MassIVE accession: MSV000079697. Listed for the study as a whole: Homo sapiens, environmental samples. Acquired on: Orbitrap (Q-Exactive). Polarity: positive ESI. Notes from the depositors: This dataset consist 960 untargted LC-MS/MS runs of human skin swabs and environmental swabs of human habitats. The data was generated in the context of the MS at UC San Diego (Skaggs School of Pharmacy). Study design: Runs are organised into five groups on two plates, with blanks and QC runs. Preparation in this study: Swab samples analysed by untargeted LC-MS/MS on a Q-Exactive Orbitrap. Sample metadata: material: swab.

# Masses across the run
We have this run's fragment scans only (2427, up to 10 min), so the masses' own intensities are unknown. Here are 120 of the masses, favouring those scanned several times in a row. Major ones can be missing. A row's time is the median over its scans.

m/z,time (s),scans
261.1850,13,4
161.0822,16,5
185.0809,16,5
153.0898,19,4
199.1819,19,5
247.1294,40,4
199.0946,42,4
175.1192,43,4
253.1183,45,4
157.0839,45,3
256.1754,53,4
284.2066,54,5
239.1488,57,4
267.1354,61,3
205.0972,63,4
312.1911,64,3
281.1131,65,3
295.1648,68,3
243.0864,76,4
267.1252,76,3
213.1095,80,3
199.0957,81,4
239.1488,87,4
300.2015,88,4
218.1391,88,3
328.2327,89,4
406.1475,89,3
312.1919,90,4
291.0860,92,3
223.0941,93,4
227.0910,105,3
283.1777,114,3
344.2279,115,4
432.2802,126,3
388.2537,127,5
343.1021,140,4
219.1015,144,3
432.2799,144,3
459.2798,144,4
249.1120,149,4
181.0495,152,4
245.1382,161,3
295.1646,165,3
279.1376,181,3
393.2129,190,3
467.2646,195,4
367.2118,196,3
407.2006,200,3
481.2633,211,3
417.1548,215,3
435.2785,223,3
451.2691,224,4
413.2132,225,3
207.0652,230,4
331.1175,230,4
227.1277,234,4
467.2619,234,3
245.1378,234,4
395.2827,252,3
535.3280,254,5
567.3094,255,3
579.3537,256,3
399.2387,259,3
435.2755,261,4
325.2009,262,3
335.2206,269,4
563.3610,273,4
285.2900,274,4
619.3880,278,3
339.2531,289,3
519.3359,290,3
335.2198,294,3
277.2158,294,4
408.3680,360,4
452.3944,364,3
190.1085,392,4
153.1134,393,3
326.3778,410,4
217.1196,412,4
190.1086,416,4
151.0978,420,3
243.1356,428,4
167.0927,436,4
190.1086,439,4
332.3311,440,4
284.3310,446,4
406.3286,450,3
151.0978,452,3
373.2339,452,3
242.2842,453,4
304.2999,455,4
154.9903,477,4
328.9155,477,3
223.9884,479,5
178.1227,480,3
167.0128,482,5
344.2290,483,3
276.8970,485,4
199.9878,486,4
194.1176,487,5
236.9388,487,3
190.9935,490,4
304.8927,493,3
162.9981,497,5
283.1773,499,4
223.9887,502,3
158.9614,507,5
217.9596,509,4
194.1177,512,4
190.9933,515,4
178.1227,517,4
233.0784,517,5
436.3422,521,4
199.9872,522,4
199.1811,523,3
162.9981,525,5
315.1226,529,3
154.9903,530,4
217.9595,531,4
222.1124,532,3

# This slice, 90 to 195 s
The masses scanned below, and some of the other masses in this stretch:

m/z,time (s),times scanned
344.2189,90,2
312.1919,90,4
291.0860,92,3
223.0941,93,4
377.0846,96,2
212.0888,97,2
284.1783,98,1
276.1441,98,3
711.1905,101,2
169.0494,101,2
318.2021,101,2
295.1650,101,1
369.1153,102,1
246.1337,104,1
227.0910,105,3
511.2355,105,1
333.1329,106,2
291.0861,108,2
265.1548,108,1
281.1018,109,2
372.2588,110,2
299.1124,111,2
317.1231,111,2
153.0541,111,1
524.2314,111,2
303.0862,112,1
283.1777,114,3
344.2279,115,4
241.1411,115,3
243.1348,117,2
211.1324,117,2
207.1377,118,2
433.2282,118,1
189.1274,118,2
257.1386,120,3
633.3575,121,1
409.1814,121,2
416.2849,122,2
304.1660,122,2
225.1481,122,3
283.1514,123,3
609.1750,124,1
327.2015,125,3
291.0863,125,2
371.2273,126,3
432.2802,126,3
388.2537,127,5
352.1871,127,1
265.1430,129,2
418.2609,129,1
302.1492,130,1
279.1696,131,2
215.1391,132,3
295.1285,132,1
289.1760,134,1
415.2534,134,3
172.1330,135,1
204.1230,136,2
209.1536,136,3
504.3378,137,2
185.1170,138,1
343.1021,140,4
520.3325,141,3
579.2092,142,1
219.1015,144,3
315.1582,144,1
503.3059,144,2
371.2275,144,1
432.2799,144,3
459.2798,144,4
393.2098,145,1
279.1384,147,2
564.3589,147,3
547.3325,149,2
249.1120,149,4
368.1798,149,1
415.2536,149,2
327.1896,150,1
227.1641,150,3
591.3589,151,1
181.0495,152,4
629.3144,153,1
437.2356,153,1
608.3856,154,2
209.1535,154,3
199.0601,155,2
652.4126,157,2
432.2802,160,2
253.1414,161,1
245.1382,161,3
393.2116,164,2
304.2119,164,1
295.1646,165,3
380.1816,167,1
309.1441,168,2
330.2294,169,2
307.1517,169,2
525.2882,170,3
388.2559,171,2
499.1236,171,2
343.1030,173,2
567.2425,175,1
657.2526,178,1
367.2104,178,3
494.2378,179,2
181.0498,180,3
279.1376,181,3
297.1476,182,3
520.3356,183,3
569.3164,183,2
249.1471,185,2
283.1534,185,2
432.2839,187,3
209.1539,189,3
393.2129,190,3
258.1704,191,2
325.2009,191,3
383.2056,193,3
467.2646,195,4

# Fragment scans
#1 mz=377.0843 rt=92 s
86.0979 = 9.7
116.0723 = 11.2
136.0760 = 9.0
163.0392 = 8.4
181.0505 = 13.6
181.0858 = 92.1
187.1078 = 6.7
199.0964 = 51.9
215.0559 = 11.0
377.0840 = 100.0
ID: Small ions: 136.0760 C8H10NO+.

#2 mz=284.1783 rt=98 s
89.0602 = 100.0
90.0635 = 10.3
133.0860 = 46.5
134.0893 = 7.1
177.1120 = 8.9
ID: [M+H]+ of C12H26O7, probably Hexaethylene glycol, OCCOCCOCCOCCOCCOCCO. Estimated probability 0.81. Likely class: Organooxygen compounds. The selected precursor is its M+1 isotope peak.

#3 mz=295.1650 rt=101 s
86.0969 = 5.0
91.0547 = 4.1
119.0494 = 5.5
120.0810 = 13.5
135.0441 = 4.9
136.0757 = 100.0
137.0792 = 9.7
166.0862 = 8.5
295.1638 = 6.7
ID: [M+H]+, C15H22N2O4, CC(C)CC(NC(=O)C(N)Cc1ccc(O)cc1)C(=O)O, H-Tyr-Leu-OH [level 2] Stereochemistry is not determined. Compound class: Organic acids and derivatives > Carboxylic acids and derivatives.
Peak formulas, by exact mass:
  86.0969 C5H12N+
  91.0547 C7H7+
  119.0494 C8H7O+ (C7H16N2O3 lost)
  120.0810 C8H10N+ (C7H13NO4 lost)
  136.0757 C8H10NO+ (C7H13NO3 lost)
  166.0862 C9H12NO2+ (C6H11NO2 lost)
  295.1638 C15H23N2O4+ precursor

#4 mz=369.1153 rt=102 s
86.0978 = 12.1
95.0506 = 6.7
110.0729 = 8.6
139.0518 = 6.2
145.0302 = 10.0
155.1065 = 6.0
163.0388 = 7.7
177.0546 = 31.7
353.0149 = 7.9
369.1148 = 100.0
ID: No annotation.

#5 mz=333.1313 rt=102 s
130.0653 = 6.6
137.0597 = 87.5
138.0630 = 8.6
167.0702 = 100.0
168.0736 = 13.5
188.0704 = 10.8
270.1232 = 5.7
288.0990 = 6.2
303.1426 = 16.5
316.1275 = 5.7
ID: The ion is C18H21O6+. Estimated probability 1.00.
Peak formulas, by exact mass:
  137.0597 C8H9O2+ (C10H12O4 lost)
  167.0702 C9H11O3+ (C9H10O3 lost)

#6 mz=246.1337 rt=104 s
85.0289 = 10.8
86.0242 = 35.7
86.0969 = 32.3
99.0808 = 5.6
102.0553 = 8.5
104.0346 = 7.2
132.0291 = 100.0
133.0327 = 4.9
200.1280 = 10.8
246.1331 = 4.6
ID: Ion C11H20NO5+, likely [M+H]+ of C11H19NO5; structure open. Estimated probability 0.98. Likely class: Carboxylic acids and derivatives.
Peak formulas, by exact mass:
  85.0289 C4H5O2+ (C7H15NO3 lost)
  86.0242 C3H4NO2+ (C8H16O3 lost)
  86.0969 C5H12N+ (C6H8O5 lost)
  99.0808 C6H11O+ (C5H9NO4 lost)
  102.0553 C4H8NO2+ (C7H12O3 lost)
  104.0346 C3H6NO3+ (C8H14O2 lost)
  132.0291 C4H6NO4+ (C7H14O lost)
  200.1280 C10H18NO3+ (CH2O2 lost)
  246.1331 C11H20NO5+ precursor
Ranked candidates for C11H19NO5 [M+H]+:
  CCCCCC(=O)CC(NCC(=O)O)C(=O)O (in silico) (0.20)
  not listed (0.80)

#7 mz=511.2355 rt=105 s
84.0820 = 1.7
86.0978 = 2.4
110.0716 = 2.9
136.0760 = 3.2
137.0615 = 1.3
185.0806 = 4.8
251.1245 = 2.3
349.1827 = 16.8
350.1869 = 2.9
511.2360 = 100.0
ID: Mass differences fit C6H10O5 to 349.1827. Small ions: 136.0760 C8H10NO+. Possible markers: 136.0760 (tyrosine immonium).

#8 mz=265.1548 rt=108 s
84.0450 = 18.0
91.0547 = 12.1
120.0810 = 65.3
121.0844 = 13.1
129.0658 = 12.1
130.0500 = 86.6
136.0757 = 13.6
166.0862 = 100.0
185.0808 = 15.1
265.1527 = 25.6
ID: Tentative composition C14H21N2O3+. Estimated probability 0.72.
Peak formulas, by exact mass:
  84.0450 C4H6NO+ (C10H15NO2 lost)
  91.0547 C7H7+ (C7H14N2O3 lost)
  120.0810 C8H10N+ (C6H11NO3 lost)
  129.0658 C5H9N2O2+ (C9H12O lost)
  130.0500 C5H8NO3+ (C9H13N lost)
  136.0757 C8H10NO+ (C6H11NO2 lost)
  166.0862 C9H12NO2+ (C5H9NO lost)
  265.1527 C14H21N2O3+ precursor

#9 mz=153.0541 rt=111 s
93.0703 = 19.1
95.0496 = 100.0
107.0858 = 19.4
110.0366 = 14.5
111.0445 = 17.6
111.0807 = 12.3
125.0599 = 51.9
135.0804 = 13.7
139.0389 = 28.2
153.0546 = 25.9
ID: The ion is C8H9O3+. Possibly formed in the source. Estimated probability 1.00.
Peak formulas, by exact mass:
  95.0496 C6H7O+ (C2H2O2 lost)
  110.0366 C6H6O2+•
  111.0445 C6H7O2+ (C2H2O lost)
  125.0599 C7H9O2+ (CO lost)
  139.0389 C7H7O3+ (CH2 lost)
  153.0546 C8H9O3+ precursor

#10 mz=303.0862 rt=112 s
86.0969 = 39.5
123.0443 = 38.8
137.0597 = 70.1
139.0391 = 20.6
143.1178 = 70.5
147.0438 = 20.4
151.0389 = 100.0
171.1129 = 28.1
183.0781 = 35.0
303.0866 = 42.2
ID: Small ions: 86.0969 C5H12N+. Possible markers: 86.0969 (leucine or isoleucine immonium).

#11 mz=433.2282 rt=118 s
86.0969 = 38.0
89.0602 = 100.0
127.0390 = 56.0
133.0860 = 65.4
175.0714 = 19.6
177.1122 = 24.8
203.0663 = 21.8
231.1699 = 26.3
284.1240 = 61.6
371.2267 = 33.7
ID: Ion C18H33N4O8+, likely [M+H]+ of C18H32N4O8; structure open. Estimated probability 0.94.
Peak formulas, by exact mass:
  86.0969 C5H12N+
  89.0602 C4H9O2+
  127.0390 C6H7O3+
  133.0860 C6H13O3+
  175.0714 C6H11N2O4+
  177.1122 C8H17O4+
  203.0663 C7H11N2O5+
  231.1699 C11H23N2O3+
  284.1240 C12H18N3O5+ (C6H15NO3 lost)

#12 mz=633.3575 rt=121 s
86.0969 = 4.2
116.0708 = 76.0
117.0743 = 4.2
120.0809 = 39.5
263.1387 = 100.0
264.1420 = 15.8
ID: Small ions: 120.0809 C8H10N+, 116.0708 C5H10NO2+. Possible markers: 120.0809 (phenylalanine immonium).

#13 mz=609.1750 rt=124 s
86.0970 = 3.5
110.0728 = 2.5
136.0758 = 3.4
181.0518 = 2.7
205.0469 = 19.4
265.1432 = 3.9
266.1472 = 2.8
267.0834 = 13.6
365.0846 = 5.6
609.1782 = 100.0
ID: Small ions: 86.0970 C5H12N+.

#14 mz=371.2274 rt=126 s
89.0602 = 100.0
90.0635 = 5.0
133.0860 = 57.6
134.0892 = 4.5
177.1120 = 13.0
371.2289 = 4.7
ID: Octaethylene glycol, OCCOCCOCCOCCOCCOCCOCCOCCO; C16H34O9, [M+H]+. No standard was run. Estimated probability 0.92. Likely class: Organooxygen compounds.
Peak formulas, by exact mass:
  89.0602 C4H9O2+ from *CCOCCO
  133.0860 C6H13O3+ from *CCOCCOCCO
  177.1120 C8H17O4+ from *CCOCCOCCOCCO
  371.2289 C16H35O9+ precursor
Ranked candidates for C16H34O9 [M+H]+:
  Octaethylene glycol, OCCOCCOCCOCCOCCOCCOCCOCCO (0.92)
  not listed (0.08)

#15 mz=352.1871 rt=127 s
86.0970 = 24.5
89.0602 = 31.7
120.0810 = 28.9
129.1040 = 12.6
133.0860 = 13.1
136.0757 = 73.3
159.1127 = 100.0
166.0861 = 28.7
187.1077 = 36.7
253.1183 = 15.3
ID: Ion C17H26N3O5+, likely [M+H]+ of C17H25N3O5; structure open. Estimated probability 0.93.
Peak formulas, by exact mass:
  86.0970 C5H12N+
  120.0810 C8H10N+
  136.0757 C8H10NO+
  159.1127 C7H15N2O2+ (C10H11NO3 lost)
  166.0861 C9H12NO2+ (C8H14N2O3 lost)
  187.1077 C8H15N2O3+ (C9H11NO2 lost)
  253.1183 C12H17N2O4+ (C5H9NO lost)

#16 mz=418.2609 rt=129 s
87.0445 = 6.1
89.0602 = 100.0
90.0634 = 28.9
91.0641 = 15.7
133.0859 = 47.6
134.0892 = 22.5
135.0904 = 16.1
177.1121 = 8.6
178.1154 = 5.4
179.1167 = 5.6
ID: Small ions: 89.0602 C4H9O2+, 87.0445 C4H7O2+. Possible markers: 89.0602 (polyethylene glycol unit).

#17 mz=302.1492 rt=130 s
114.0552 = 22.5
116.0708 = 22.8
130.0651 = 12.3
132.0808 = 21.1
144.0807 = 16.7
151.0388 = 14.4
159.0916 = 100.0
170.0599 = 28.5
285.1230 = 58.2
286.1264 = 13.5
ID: C16H19N3O3, [M+H]+: trp-pro or an isomer (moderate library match). NC(Cc1c[nH]c2ccccc12)C(=O)N1CCCC1C(=O)O. (Carboxylic acids and derivatives).
Peak formulas, by exact mass:
  132.0808 C9H10N+ (C7H10N2O3 lost)
  144.0807 C10H10N+ (C6H10N2O3 lost)
  159.0916 C10H11N2+ (C6H9NO3 lost)
  170.0599 C11H8NO+ (C5H12N2O2 lost)
  285.1230 C16H17N2O3+ (NH3 lost)

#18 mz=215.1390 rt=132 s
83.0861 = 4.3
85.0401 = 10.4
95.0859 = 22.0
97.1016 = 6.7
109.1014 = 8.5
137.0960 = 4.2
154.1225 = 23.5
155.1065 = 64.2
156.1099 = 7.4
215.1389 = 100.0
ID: Tentative composition C10H19N2O3+. Estimated probability 0.83.
Peak formulas, by exact mass:
  83.0861 C6H11+ (C4H8N2O3 lost)
  85.0401 C3H5N2O+ (C7H14O2 lost)
  95.0859 C7H11+ (C3H8N2O3 lost)
  97.1016 C7H13+ (C3H6N2O3 lost)
  109.1014 C8H13+ (C2H6N2O3 lost)
  137.0960 C9H13O+ (CH6N2O2 lost)
  154.1225 C9H16NO+ (CH3NO2 lost)
  155.1065 C9H15O2+ (CH4N2O lost)
  215.1389 C10H19N2O3+ precursor

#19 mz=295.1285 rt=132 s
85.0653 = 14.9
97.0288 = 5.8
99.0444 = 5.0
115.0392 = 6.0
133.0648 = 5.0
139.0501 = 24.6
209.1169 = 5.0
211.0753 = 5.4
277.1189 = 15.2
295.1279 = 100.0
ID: Ion C14H19N2O5+, likely [M+H]+ of C14H18N2O5; structure open. Estimated probability 0.77.
Peak formulas, by exact mass:
  85.0653 C5H9O+
  97.0288 C5H5O2+ (C9H14N2O3 lost)
  99.0444 C5H7O2+ (C9H12N2O3 lost)
  115.0392 C5H7O3+ (C9H12N2O2 lost)
  133.0648 C9H9O+ (C5H10N2O4 lost)
  139.0501 C6H7N2O2+ (C8H12O3 lost)
  209.1169 C12H17O3+ (C2H2N2O2 lost)
  277.1189 C14H17N2O4+ (H2O lost)
  295.1279 C14H19N2O5+ precursor

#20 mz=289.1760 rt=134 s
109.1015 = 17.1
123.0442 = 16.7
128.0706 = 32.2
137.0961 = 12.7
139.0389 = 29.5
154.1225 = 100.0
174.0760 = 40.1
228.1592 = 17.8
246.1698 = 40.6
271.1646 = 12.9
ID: Ion C13H25N2O5+, likely [M+H]+ of C13H24N2O5; structure open. Estimated probability 0.77.
Peak formulas, by exact mass:
  109.1015 C8H13+ (C5H12N2O5 lost)
  123.0442 C7H7O2+
  128.0706 C6H10NO2+ (C7H15NO3 lost)
  137.0961 C9H13O+ (C4H12N2O4 lost)
  139.0389 C7H7O3+
  154.1225 C9H16NO+ (C4H9NO4 lost)
  174.0760 C7H12NO4+ (C6H13NO lost)
  228.1592 C12H22NO3+ (CH3NO2 lost)
  246.1698 C12H24NO4+ (HNCO lost)
  271.1646 C13H23N2O4+ (H2O lost)

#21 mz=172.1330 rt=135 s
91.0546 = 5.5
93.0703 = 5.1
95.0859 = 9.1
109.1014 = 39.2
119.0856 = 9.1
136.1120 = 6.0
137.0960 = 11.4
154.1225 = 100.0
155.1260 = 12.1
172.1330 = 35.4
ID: The ion is C9H18NO2+. Estimated probability 1.00.
Peak formulas, by exact mass:
  91.0546 C7H7+
  93.0703 C7H9+
  95.0859 C7H11+ (C2H7NO2 lost)
  109.1014 C8H13+ (CH5NO2 lost)
  119.0856 C9H11+ (2 H2O + NH3 lost)
  136.1120 C9H14N+ (2 H2O lost)
  137.0960 C9H13O+ (H2O + NH3 lost)
  154.1225 C9H16NO+ (H2O lost)
  172.1330 C9H18NO2+ precursor

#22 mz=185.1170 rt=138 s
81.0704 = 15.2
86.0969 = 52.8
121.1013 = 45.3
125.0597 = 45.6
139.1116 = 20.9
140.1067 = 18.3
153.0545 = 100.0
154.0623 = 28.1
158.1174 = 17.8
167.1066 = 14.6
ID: Mass differences fit H2O to 167.1066, CH2O2 to 139.1116, CH2O2 + H2O to 121.1013. Small ions: 121.1013 C9H13+, 81.0704 C6H9+.

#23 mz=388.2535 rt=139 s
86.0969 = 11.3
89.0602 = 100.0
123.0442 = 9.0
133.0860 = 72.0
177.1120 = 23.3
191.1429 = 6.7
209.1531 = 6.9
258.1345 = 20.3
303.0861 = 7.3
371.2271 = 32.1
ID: This mass peaks at the same time as that of scan 14, and the two masses fit one molecule, C16H34O9, as [M+H]+ there and [M+NH4]+ here. Tentatively Octaethylene glycol, OCCOCCOCCOCCOCCOCCOCCOCCO (C16H34O9, [M+NH4]+). Estimated probability 0.60.
Peak formulas, by exact mass:
  89.0602 C4H9O2+
  123.0442 C7H7O2+
  133.0860 C6H13O3+
  177.1120 C8H17O4+
  191.1429 C13H19O+
  209.1531 C13H21O2+
  371.2271 C16H35O9+ (NH3 lost)
Ranked candidates for C16H34O9 [M+NH4]+:
  Octaethylene glycol, OCCOCCOCCOCCOCCOCCOCCOCCO (0.60)
  not listed (0.40)

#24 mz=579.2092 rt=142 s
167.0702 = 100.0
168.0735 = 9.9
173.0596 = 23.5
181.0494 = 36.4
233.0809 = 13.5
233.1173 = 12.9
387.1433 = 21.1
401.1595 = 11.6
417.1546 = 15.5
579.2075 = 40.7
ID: The ion is C28H35O13+. Estimated probability 1.00. Likely class: Lignan glycosides.
Peak formulas, by exact mass:
  167.0702 C9H11O3+
  173.0596 C11H9O2+
  181.0494 C9H9O4+
  233.0809 C13H13O4+
  233.1173 C14H17O3+
  387.1433 C21H23O7+ (C7H12O6 lost)
  401.1595 C22H25O7+ (C6H10O6 lost)
  417.1546 C22H25O8+ (C6H10O5 lost)
  579.2075 C28H35O13+ precursor
Ranked candidates for C28H36O14 [M+H-H2O]+:
  COc1cc(C2OCC3(OC4OC(CO)C(O)C(O)C4O)C(c4cc(OC)c(O)c(OC)c4)OCC23)cc(OC)c1O (0.15)
  not listed (0.85)

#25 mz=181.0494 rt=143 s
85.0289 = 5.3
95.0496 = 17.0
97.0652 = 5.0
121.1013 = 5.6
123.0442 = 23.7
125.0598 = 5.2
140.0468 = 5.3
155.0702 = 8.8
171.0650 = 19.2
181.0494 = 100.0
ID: The ion is C9H9O4+. Possibly formed in the source. Estimated probability 1.00.
Peak formulas, by exact mass:
  85.0289 C4H5O2+ (C5H4O2 lost)
  95.0496 C6H7O+ (C3H2O3 lost)
  97.0652 C6H9O+ (C3O3 lost)
  123.0442 C7H7O2+ (C2H2O2 lost)
  125.0598 C7H9O2+ (C2O2 lost)
  140.0468 C7H8O3+•
  181.0494 C9H9O4+ precursor

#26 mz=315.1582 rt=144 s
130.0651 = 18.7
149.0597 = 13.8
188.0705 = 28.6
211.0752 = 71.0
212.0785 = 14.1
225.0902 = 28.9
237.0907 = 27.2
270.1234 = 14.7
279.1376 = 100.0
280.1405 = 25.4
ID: Ion C19H23O4+, likely [M+H]+ of C19H22O4; structure open. Estimated probability 0.92.
Peak formulas, by exact mass:
  149.0597 C9H9O2+ (C10H14O2 lost)
  211.0752 C14H11O2+ (C5H12O2 lost)
  225.0902 C15H13O2+ (C4H10O2 lost)
  237.0907 C16H13O2+
  279.1376 C19H19O2+ (2 H2O lost)
Ranked candidates for C19H22O4 [M+H]+:
  Oc1ccc2cc1Oc1ccc(cc1)CCC(O)CC(O)CC2 (0.07)
  Oc1ccc2cc1-c1cc(ccc1O)CCC(O)CC(O)CC2 (0.04)
  not listed (0.89)

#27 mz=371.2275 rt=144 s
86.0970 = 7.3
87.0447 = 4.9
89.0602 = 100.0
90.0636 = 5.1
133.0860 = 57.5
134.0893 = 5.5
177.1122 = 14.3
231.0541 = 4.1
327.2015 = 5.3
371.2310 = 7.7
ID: [M+H]+ of C16H34O9, probably Octaethylene glycol, OCCOCCOCCOCCOCCOCCOCCOCCO. Estimated probability 0.88. Likely class: Organooxygen compounds.
Peak formulas, by exact mass:
  87.0447 C4H7O2+
  89.0602 C4H9O2+ from *CCOCCO
  133.0860 C6H13O3+ from *CCOCCOCCO
  177.1122 C8H17O4+ from *CCOCCOCCOCCO
  327.2015 C14H31O8+ (C2H4O lost)
  371.2310 C16H35O9+ precursor
Ranked candidates for C16H34O9 [M+H]+:
  Octaethylene glycol, OCCOCCOCCOCCOCCOCCOCCOCCO (0.88)
  not listed (0.12)

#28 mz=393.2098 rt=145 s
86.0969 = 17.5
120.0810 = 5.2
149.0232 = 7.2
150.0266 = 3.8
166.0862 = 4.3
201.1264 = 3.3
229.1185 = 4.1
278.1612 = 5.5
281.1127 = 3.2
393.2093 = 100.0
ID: Comes out with scan 27, and the two masses fit one molecule, C16H34O9, as [M+H]+ there and [M+Na]+ here. From this scan alone: Small ions: 120.0810 C8H10N+, 86.0969 C5H12N+. Possible markers: 120.0810 (phenylalanine immonium), 86.0969 (leucine or isoleucine immonium).

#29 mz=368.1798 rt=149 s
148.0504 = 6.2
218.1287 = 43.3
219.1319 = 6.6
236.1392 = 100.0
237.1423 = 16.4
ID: Ion C17H26N3O6+, likely [M+H]+ of C17H25N3O6; structure open. Estimated probability 0.93. Likely class: Pyrimidine nucleosides.
Peak formulas, by exact mass:
  148.0504 C7H6N3O+
  218.1287 C12H16N3O+ (C5H10O5 lost)
  236.1392 C12H18N3O2+ (C5H8O4 lost)
Ranked candidates for C17H25N3O6 [M+H]+:
  CCCCCC(O)c1cnc2ccn(C3OC(CO)C(O)C3O)c(=O)n12 (in silico) (0.15)
  not listed (0.85)

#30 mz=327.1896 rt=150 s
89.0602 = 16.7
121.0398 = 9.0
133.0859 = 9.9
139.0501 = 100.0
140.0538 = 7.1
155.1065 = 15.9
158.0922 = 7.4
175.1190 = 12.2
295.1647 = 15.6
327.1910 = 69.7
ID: Mass differences fit CH4O to 295.1647. Small ions: 139.0501 C6H7N2O2+, 89.0602 C4H9O2+. Possible markers: 89.0602 (polyethylene glycol unit).

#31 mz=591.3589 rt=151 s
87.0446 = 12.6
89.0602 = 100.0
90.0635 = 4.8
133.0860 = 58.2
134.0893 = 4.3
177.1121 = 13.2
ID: [M+H]+, C26H54O14, OCCOCCOCCOCCOCCOCCOCCOCCOCCOCCOCCOCCOCCO, HO-PEG13-OH [level 2].
Peak formulas, by exact mass:
  87.0446 C4H7O2+
  89.0602 C4H9O2+ from *CCOCCO
  133.0860 C6H13O3+ from *CCOCCOCCO
  177.1121 C8H17O4+ from *CCOCCOCCOCCO

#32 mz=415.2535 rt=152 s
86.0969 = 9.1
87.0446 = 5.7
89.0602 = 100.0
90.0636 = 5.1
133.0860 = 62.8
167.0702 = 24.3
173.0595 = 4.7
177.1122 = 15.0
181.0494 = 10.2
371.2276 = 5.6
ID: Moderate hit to Nonaethylene glycol, OCCOCCOCCOCCOCCOCCOCCOCCOCCO; C18H38O10 as [M+H]+. The formula is firmer than the structure. (Organic oxygen compounds > Organooxygen compounds).
Peak formulas, by exact mass:
  87.0446 C4H7O2+
  89.0602 C4H9O2+
  133.0860 C6H13O3+
  177.1122 C8H17O4+
  371.2276 C16H35O9+ (C2H4O lost)

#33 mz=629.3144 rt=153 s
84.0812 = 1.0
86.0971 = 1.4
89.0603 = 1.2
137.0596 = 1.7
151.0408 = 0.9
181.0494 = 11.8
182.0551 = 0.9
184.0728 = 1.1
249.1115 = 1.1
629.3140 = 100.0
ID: Comes out with scan 31, and together they fit one molecule, C26H54O14, as [M+H]+ there and [M+K]+ here. From this scan alone: Small ions: 89.0603 C4H9O2+, 86.0971 C5H12N+, 84.0812 C5H10N+.

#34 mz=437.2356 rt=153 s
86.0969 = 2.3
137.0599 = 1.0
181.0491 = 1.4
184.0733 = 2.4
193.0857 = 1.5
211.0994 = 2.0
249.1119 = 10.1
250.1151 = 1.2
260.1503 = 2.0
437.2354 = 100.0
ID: Elutes with scan 32, and together they fit one molecule, C18H38O10, as [M+H]+ there and [M+Na]+ here. Without that clue: Small ions: 86.0969 C5H12N+.

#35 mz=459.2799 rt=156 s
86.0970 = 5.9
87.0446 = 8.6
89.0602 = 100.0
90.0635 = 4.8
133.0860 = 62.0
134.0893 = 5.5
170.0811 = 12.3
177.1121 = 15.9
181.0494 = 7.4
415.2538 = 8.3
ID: The ion is C20H43O11+. Estimated probability 0.99. Likely class: Organooxygen compounds.
Peak formulas, by exact mass:
  87.0446 C4H7O2+
  89.0602 C4H9O2+
  133.0860 C6H13O3+
  177.1121 C8H17O4+
  181.0494 C9H9O4+
  415.2538 C18H39O10+ (C2H4O lost)

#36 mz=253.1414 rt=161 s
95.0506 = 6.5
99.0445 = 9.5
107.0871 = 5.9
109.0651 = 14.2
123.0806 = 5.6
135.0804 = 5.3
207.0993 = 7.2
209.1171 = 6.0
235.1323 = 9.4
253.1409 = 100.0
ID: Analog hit: artemisinin | CC1CCC2C(C)C(=O)OC3OC4(C)CCC1C32OO4 | [M+H-H2O]+ | delta -12.0000 | -C. That gives C14H21O4+. The formula is firmer than the structure.
Peak formulas, by exact mass:
  99.0445 C5H7O2+ (C9H14O2 lost)
  109.0651 C7H9O+ (C7H12O3 lost)
  123.0806 C8H11O+ (C6H10O3 lost)
  135.0804 C9H11O+ (C5H10O3 lost)
  235.1323 C14H19O3+ (H2O lost)
  253.1409 C14H21O4+ precursor

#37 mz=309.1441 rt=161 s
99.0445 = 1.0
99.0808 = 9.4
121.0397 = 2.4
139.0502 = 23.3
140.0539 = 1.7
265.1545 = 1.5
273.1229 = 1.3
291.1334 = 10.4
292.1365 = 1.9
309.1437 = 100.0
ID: Level 4: C15H21N2O5+.
Peak formulas, by exact mass:
  99.0445 C5H7O2+
  99.0808 C6H11O+
  121.0397 C6H5N2O+ (C9H16O4 lost)
  139.0502 C6H7N2O2+ (C9H14O3 lost)
  265.1545 C14H21N2O3+ (CO2 lost)
  273.1229 C15H17N2O3+ (2 H2O lost)
  291.1334 C15H19N2O4+ (H2O lost)
  309.1437 C15H21N2O5+ precursor

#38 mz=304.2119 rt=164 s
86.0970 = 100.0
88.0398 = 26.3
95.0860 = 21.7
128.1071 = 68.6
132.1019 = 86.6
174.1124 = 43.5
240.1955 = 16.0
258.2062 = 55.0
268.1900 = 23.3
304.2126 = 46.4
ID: Ion C15H30NO5+, likely [M+H]+ of C15H29NO5; structure open. Estimated probability 0.98. Likely class: Carboxylic acids and derivatives.
Peak formulas, by exact mass:
  86.0970 C5H12N+
  88.0398 C3H6NO2+
  95.0860 C7H11+
  128.1071 C7H14NO+ (C8H16O4 lost)
  132.1019 C6H14NO2+ (C9H16O3 lost)
  174.1124 C8H16NO3+ (C7H14O2 lost)
  240.1955 C14H26NO2+ (CH2O2 + H2O lost)
  258.2062 C14H28NO3+ (CH2O2 lost)
  268.1900 C15H26NO3+ (2 H2O lost)
  304.2126 C15H30NO5+ precursor

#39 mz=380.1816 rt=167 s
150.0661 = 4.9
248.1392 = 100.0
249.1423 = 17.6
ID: [M+H]+ of C18H25N3O6, probably CCCCCC(=O)Cc1cnc2ccn(C3OC(CO)C(O)C3O)c(=O)n12. Estimated probability 0.75. Likely class: Pyrimidine nucleosides.
Peak formulas, by exact mass:
  150.0661 C7H8N3O+
  248.1392 C13H18N3O2+ from *n1ccc2ncc(CC(=O)CCCCC)n2c1=O
Ranked candidates for C18H25N3O6 [M+H]+:
  CCCCCC(=O)Cc1cnc2ccn(C3OC(CO)C(O)C3O)c(=O)n12 (0.75)
  not listed (0.25)

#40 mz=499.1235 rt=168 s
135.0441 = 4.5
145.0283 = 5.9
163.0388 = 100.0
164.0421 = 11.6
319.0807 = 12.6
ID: Putatively Isochlorogenic acid A (C25H24O12, [M+H-H2O]+): O=C(C=Cc1ccc(O)c(O)c1)OC1CC(O)(C(=O)O)CC(OC(=O)C=Cc2ccc(O)c(O)c2)C1O Ambiguous: Cynarin (O=C(C=Cc1ccc(O)c(O)c1)OC1CC(OC(=O)C=Cc2ccc(O)c(O)c2)(C(=O)O)CC(O)C1O) fits too. (Organic oxygen compounds > Organooxygen compounds).
Peak formulas, by exact mass:
  135.0441 C8H7O2+
  145.0283 C9H5O2+
  163.0388 C9H7O3+
  319.0807 C16H15O7+ (C9H8O4 lost)

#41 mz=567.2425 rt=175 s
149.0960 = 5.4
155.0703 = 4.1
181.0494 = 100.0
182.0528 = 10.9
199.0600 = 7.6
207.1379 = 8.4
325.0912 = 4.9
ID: Tentative composition C28H39O12+. Estimated probability 0.83.
Peak formulas, by exact mass:
  149.0960 C10H13O+
  155.0703 C8H11O3+
  181.0494 C9H9O4+
  199.0600 C9H11O5+
  207.1379 C13H19O2+
  325.0912 C15H17O8+

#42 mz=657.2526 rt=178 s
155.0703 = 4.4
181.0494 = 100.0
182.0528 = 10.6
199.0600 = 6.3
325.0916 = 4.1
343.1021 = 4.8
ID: Tentative composition C34H41O13+. Estimated probability 0.83.
Peak formulas, by exact mass:
  155.0703 C8H11O3+
  181.0494 C9H9O4+
  199.0600 C9H11O5+
  325.0916 C15H17O8+
  343.1021 C15H19O9+

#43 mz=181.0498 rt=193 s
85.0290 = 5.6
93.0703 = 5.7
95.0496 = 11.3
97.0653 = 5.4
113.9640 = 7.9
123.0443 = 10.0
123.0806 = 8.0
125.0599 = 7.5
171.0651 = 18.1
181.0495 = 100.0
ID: The ion is C9H9O4+.

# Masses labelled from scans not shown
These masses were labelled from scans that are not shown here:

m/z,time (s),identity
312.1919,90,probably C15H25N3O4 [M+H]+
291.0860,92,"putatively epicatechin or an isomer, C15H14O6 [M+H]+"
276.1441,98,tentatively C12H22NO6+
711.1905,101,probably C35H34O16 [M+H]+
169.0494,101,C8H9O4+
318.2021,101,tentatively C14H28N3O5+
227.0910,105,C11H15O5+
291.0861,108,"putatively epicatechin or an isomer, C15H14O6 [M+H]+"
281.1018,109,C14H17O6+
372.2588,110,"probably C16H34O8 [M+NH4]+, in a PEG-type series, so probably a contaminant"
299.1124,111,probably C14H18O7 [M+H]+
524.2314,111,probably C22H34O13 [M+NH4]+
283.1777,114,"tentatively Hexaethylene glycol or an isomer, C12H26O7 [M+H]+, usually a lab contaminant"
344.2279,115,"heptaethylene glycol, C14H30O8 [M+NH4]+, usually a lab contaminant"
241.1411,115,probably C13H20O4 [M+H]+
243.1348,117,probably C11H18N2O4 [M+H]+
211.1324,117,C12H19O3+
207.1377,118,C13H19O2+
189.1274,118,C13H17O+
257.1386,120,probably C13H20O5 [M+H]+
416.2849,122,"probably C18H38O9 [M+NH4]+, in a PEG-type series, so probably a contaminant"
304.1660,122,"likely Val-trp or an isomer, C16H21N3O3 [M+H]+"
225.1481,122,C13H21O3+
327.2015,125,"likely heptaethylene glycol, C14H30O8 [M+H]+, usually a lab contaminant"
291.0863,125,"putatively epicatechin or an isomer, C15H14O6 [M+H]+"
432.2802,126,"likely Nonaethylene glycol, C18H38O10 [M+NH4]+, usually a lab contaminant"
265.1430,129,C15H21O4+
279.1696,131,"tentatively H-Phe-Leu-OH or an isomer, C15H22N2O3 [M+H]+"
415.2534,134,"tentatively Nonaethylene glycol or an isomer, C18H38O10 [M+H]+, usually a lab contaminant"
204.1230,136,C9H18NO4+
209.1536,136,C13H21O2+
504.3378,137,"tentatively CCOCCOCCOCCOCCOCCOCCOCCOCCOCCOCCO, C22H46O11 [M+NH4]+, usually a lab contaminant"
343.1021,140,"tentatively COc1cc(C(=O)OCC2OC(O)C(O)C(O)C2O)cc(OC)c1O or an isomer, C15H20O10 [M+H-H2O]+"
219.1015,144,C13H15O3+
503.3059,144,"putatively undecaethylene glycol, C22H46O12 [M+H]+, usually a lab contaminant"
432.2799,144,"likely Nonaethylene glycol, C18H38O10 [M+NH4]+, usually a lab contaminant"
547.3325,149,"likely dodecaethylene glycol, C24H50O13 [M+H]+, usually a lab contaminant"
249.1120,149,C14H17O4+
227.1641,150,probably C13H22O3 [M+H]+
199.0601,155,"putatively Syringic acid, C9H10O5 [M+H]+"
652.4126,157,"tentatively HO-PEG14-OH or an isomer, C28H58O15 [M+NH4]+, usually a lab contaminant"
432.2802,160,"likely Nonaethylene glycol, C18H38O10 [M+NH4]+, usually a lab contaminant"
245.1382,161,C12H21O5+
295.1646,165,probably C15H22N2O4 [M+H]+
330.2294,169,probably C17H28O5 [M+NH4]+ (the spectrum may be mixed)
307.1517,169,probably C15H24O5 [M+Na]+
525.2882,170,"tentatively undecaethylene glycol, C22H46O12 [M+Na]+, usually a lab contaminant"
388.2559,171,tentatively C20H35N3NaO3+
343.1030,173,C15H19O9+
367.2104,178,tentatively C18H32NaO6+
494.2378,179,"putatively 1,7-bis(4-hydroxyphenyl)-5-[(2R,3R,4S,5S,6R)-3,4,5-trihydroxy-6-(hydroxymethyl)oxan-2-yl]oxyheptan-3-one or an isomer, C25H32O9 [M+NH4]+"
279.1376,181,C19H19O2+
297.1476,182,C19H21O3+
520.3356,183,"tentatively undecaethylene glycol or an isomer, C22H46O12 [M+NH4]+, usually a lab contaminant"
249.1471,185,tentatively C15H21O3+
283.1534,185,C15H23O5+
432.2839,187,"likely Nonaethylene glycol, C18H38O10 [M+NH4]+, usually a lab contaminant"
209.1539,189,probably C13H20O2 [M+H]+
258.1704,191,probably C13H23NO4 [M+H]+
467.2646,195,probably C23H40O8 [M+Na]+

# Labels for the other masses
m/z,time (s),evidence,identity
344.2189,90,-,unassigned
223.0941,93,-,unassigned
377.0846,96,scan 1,unassigned
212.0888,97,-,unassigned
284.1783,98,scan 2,perhaps an isotope peak of C12H27O7+
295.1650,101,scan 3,"putatively H-Tyr-Leu-OH or an isomer, C15H22N2O4 [M+H]+"
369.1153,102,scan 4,unassigned
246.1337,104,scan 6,probably C11H19NO5 [M+H]+
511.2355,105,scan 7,unassigned
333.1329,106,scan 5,C18H21O6+
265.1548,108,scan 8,tentatively C14H21N2O3+
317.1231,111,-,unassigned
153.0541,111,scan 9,C8H9O3+
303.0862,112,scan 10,unassigned
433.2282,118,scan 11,probably C18H32N4O8 [M+H]+
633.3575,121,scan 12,unassigned
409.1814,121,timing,"probably [M+K]+ of the molecule that gives 371.2273 (Octaethylene glycol), usually a lab contaminant"
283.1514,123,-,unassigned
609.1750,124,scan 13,unassigned
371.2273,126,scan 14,"Octaethylene glycol, C16H34O9 [M+H]+, usually a lab contaminant"
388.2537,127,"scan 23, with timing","probably [M+NH4]+ of the molecule that gives 371.2273 (Octaethylene glycol), usually a lab contaminant"
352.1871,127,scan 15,probably C17H25N3O5 [M+H]+
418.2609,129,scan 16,unassigned
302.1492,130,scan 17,"tentatively trp-pro or an isomer, C16H19N3O3 [M+H]+"
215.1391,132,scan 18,tentatively C10H19N2O3+
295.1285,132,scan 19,probably C14H18N2O5 [M+H]+
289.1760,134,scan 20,probably C13H24N2O5 [M+H]+
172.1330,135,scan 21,C9H18NO2+
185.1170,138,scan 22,unassigned
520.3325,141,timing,"probably [M+NH4]+ of the molecule that gives 503.3059 (putatively undecaethylene glycol), usually a lab contaminant"
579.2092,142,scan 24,C28H35O13+
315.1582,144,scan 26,probably C19H22O4 [M+H]+
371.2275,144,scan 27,"likely Octaethylene glycol, C16H34O9 [M+H]+, usually a lab contaminant"
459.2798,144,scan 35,"C20H43O11+, in a PEG-type series, so probably a contaminant"
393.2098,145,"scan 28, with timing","probably [M+Na]+ of the molecule that gives 371.2275 (likely Octaethylene glycol), usually a lab contaminant"
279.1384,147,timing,probably [M+H-2H2O]+ of the molecule that gives 315.1582 (C19H22O4)
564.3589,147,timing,"probably [M+NH4]+ of the molecule that gives 547.3325 (likely dodecaethylene glycol), usually a lab contaminant"
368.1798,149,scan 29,probably C17H25N3O6 [M+H]+
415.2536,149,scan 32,"tentatively Nonaethylene glycol or an isomer, C18H38O10 [M+H]+, usually a lab contaminant"
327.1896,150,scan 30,unassigned
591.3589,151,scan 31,"putatively HO-PEG13-OH, C26H54O14 [M+H]+, usually a lab contaminant"
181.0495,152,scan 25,C9H9O4+
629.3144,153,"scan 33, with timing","probably [M+K]+ of the molecule that gives 591.3589 (putatively HO-PEG13-OH), usually a lab contaminant"
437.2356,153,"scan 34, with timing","probably [M+Na]+ of the molecule that gives 415.2536 (tentatively Nonaethylene glycol or an isomer), usually a lab contaminant"
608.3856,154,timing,"probably [M+NH4]+ of the molecule that gives 591.3589 (putatively HO-PEG13-OH), usually a lab contaminant"
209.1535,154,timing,probably [M+H-H2O]+ of the molecule that gives 227.1641 (C13H22O3)
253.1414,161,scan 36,C14H21O4+
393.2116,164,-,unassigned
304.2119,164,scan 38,probably C15H29NO5 [M+H]+
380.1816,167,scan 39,"likely CCCCCC(=O)Cc1cnc2ccn(C3OC(CO)C(O)C3O)c(=O)n12, C18H25N3O6 [M+H]+"
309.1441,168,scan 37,C15H21N2O5+
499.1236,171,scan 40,"putatively Isochlorogenic acid A or an isomer, C25H24O12 [M+H-H2O]+"
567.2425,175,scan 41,tentatively C28H39O12+
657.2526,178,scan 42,tentatively C34H41O13+
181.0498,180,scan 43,probably C9H9O4+
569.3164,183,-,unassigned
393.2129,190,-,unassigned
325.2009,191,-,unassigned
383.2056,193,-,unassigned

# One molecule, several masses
- At 126 s, 3 masses probably come from one molecule, Octaethylene glycol (C16H34O9), usually a lab contaminant: 371.2273 [M+H]+, 388.2537 [M+NH4]+ and 409.1814 [M+K]+.
- At 144 s, 2 masses probably come from one molecule, C19H22O4: 315.1582 [M+H]+ and 279.1384 [M+H-2H2O]+.
- At 144 s, 2 masses probably come from one molecule, putatively undecaethylene glycol (C22H46O12), usually a lab contaminant: 503.3059 [M+H]+ and 520.3325 [M+NH4]+.
- At 144 s, 2 masses probably come from one molecule, likely Octaethylene glycol (C16H34O9), usually a lab contaminant: 371.2275 [M+H]+ and 393.2098 [M+Na]+.
- At 149 s, 2 masses probably come from one molecule, likely dodecaethylene glycol (C24H50O13), usually a lab contaminant: 547.3325 [M+H]+ and 564.3589 [M+NH4]+.
- At 149 s, 2 masses probably come from one molecule, tentatively Nonaethylene glycol or an isomer (C18H38O10), usually a lab contaminant: 415.2536 [M+H]+ and 437.2356 [M+Na]+.
- At 150 s, 2 masses probably come from one molecule, C13H22O3: 227.1641 [M+H]+ and 209.1535 [M+H-H2O]+.
- At 151 s, 3 masses probably come from one molecule, putatively HO-PEG13-OH (C26H54O14), usually a lab contaminant: 591.3589 [M+H]+, 608.3856 [M+NH4]+ and 629.3144 [M+K]+.